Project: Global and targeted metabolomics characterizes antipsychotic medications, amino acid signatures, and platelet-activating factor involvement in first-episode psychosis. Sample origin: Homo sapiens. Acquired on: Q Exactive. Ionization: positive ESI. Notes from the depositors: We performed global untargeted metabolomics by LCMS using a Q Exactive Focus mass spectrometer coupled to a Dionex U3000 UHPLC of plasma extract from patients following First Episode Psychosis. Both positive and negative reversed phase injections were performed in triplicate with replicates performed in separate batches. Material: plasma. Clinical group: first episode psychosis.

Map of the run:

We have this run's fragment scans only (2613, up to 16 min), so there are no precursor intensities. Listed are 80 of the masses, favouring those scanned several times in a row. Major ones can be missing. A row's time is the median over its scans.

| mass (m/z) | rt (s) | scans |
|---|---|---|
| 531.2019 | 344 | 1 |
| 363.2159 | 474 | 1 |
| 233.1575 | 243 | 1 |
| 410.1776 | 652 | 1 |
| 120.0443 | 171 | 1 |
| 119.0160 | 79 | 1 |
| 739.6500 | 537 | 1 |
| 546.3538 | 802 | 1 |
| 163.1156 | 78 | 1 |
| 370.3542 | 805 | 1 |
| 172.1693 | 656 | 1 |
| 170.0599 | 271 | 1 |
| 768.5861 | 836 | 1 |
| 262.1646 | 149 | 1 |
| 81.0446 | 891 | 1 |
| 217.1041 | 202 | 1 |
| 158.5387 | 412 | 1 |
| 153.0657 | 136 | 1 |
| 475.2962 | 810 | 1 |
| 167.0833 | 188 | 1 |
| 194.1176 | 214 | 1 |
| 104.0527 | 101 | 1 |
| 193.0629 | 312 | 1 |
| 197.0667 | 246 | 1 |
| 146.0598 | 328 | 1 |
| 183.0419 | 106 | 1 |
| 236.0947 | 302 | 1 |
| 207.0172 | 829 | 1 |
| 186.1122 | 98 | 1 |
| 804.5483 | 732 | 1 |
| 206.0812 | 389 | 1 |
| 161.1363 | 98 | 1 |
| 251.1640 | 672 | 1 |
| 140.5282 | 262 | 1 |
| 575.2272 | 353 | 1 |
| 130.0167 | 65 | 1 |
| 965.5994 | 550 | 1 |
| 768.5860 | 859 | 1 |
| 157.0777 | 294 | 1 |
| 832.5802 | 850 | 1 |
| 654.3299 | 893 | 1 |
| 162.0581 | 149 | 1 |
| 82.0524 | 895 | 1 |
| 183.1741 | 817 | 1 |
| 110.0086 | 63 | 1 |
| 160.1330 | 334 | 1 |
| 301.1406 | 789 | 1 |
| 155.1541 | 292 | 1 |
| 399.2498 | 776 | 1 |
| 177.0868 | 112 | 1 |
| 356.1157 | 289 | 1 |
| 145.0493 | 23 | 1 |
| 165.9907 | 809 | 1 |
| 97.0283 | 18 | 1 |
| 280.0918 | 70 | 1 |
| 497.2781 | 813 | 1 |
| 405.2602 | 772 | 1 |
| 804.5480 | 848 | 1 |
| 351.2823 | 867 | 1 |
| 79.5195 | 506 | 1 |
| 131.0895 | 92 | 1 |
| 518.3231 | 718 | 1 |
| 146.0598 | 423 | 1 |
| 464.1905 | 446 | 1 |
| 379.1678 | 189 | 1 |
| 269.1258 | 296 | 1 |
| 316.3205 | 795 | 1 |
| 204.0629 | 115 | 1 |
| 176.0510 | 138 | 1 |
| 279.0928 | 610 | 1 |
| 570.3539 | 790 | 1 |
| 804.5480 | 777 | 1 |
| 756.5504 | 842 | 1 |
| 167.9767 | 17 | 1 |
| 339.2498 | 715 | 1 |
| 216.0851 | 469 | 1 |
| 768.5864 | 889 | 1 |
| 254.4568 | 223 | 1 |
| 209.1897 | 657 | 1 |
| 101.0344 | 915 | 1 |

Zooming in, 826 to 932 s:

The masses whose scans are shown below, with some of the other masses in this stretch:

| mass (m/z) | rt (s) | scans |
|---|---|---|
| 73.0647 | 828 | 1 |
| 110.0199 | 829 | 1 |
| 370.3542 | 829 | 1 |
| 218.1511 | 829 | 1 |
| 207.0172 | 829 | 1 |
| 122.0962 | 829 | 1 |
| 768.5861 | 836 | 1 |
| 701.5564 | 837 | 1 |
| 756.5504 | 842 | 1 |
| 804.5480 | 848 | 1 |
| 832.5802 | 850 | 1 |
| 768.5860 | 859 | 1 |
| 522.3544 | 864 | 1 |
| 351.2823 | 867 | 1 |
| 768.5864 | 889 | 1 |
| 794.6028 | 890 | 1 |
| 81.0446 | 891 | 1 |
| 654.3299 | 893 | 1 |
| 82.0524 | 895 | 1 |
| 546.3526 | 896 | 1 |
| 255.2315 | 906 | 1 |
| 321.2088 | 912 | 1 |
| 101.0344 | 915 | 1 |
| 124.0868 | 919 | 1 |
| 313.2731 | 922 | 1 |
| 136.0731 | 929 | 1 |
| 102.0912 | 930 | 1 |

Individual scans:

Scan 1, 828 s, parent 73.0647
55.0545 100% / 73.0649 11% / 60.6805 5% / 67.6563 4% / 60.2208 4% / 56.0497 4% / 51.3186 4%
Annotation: Likely formula C4H8O ([M+H]+, ion C4H9O+). Confidence 0.97.
Peaks:
55.0545 C4H7+ (H2O lost)
73.0649 C4H9O+ precursor
Ranked candidates for C4H8O [M+H]+:
Butanone, CCC(C)=O: 0.23
2-methylpropanal, CC(C)C=O: 0.13
Tetrahydrofuran, C1CCOC1: 0.07
3-Buten-1-ol, C=CCCO: 0.06
Cyclobutanol, OC1CCC1: 0.03
other: 0.48

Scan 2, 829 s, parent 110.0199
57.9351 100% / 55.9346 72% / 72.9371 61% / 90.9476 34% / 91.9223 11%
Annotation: Reads as inorganic or metal-containing ion. Confidence 0.80.

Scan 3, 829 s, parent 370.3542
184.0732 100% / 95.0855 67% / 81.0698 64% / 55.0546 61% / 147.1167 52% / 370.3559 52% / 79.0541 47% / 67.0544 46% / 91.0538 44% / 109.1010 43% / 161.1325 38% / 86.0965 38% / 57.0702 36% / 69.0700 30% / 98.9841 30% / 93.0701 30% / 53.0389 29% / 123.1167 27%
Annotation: Fragments with one fitting formula: 161.1325 C12H17+, 147.1167 C11H15+, 123.1167 C9H15+, 109.1010 C8H13+, 95.0855 C7H11+, 93.0701 C7H9+, 91.0538 C7H7+, 86.0965 C5H12N+, 81.0698 C6H9+, 79.0541 C6H7+, 69.0700 C5H9+, 67.0544 C5H7+, 57.0702 C4H9+, 55.0546 C4H7+, 53.0389 C4H5+. Possible markers: 91.0538 (benzyl or tropylium). No confident formula. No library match.

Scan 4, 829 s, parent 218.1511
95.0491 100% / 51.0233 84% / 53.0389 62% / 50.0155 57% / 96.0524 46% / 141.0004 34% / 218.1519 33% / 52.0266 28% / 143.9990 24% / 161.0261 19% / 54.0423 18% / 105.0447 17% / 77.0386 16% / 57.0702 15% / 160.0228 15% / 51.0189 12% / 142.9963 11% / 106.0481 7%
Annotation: Likely formula C12H21NO ([M+Na]+, ion C12H21NNaO+). This ion alone may not settle the call. Confidence 0.70.
Peaks:
50.0155 C4H2+•
51.0233 C4H3+ (C8H18NNaO lost)
53.0389 C4H5+ (C8H16NNaO lost)
57.0702 C4H9+ (C8H12NNaO lost)
77.0386 C6H5+
95.0491 C6H7O+ (C6H14NNa lost)
218.1519 C12H21NNaO+ precursor

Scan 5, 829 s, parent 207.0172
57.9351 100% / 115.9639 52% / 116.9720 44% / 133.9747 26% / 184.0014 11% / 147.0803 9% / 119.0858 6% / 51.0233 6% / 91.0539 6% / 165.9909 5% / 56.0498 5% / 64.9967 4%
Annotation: Reads as inorganic or metal-containing ion. Confidence 0.80.

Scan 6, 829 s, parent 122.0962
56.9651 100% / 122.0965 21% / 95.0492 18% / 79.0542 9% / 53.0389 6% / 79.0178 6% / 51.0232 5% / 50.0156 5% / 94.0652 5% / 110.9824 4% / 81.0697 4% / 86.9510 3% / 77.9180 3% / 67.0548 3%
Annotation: Composition C8H12N+; not identified further. A better scan would help confirm this. Some main peaks are unassigned, so the spectrum may be mixed.

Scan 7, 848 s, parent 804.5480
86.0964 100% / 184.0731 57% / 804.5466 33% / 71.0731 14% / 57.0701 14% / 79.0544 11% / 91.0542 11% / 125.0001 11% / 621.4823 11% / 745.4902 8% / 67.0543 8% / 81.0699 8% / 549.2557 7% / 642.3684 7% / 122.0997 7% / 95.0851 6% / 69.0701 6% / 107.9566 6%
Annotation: PC 38:7, C46H78NO8P, [M+H]+; phosphatidylcholine by its class-specific fragments. Sum composition; the individual chains are not resolved.
Peaks:
57.0701 C4H9+
67.0543 C5H7+
69.0701 C5H9+
79.0544 C6H7+
81.0699 C6H9+
86.0964 C5H12N+
91.0542 C7H7+
95.0851 C7H11+
125.0001 C2H6O4P+
184.0731 C5H15NO4P+
621.4823 C34H70O7P+ (C12H9NO lost)
804.5466 C46H79NO8P+ precursor

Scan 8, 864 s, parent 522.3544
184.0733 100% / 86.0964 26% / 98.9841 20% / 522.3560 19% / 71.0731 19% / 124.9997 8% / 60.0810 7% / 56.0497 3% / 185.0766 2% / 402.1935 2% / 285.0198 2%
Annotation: Composition C26H53NO7P+; not identified further. Confidence 1.00. Likely class: Glycerophospholipids.
Peaks:
60.0810 C3H10N+
86.0964 C5H12N+
98.9841 H4O4P+
124.9997 C2H6O4P+
184.0733 C5H15NO4P+
522.3560 C26H53NO7P+ precursor

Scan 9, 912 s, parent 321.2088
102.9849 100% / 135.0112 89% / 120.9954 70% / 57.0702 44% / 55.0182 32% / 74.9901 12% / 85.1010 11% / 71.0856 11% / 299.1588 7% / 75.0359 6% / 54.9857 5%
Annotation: Likely formula C16H32O4S ([M+H]+, ion C16H33O4S+). Confidence 0.99.
Peaks:
55.0182 C3H3O+
57.0702 C4H9+
71.0856 C5H11+
74.9901 C2H3OS+
85.1010 C6H13+
102.9849 C3H3O2S+
120.9954 C3H5O3S+
135.0112 C4H7O3S+ (C12H26O lost)
Ranked candidates for C16H32O4S [M+H]+:
CCCCCCCCCCCCS(=O)(=O)CCC(=O)OC (in silico): 0.14
other: 0.86

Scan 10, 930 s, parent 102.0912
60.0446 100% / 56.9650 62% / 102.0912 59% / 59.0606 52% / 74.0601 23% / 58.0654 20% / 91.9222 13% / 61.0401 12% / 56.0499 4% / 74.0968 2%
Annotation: Composition C5H12NO+; not identified further. Confidence 0.99.
Peaks:
56.0499 C3H6N+ (C2H6O lost)
58.0654 C3H8N+ (C2H4O lost)
60.0446 C2H6NO+ (C3H6 lost)
74.0601 C3H8NO+ (C2H4 lost)
102.0912 C5H12NO+ precursor

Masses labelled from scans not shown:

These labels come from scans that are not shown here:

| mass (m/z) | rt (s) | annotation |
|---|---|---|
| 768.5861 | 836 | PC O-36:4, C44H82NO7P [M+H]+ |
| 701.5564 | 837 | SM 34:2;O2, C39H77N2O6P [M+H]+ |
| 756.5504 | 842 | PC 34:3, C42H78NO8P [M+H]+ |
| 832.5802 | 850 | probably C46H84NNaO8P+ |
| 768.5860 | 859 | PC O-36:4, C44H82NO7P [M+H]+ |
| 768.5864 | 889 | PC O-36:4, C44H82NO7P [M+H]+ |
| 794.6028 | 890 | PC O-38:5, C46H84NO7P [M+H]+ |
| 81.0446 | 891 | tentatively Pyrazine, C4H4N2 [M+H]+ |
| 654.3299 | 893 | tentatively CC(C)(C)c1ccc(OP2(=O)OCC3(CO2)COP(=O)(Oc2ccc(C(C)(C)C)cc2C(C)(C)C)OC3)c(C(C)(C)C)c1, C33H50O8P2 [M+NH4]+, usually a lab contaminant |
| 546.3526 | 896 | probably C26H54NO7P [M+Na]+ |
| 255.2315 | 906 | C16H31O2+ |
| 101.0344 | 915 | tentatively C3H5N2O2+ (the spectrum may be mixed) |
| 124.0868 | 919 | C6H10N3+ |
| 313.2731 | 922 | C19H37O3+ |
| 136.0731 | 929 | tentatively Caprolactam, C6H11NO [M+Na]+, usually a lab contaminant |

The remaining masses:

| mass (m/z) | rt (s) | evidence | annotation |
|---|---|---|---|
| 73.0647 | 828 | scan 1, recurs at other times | probably C4H8O [M+H]+ (perhaps background, or a peak's tail) |
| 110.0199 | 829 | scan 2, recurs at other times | probably an inorganic or metal-containing ion (perhaps background, or a peak's tail) |
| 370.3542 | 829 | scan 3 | unknown |
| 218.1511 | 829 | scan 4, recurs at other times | probably C12H21NO [M+Na]+ (perhaps background, or a peak's tail) |
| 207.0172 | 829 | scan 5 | probably an inorganic or metal-containing ion |
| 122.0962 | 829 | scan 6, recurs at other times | probably C8H12N+ (the spectrum may be mixed) (perhaps background, or a peak's tail) |
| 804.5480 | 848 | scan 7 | PC 38:7, C46H78NO8P [M+H]+ |
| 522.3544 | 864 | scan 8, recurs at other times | C26H53NO7P+ (perhaps background, or a peak's tail) |
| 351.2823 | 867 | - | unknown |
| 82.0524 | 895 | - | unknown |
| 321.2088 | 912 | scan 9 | probably C16H32O4S [M+H]+ |
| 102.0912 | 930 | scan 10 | C5H12NO+ |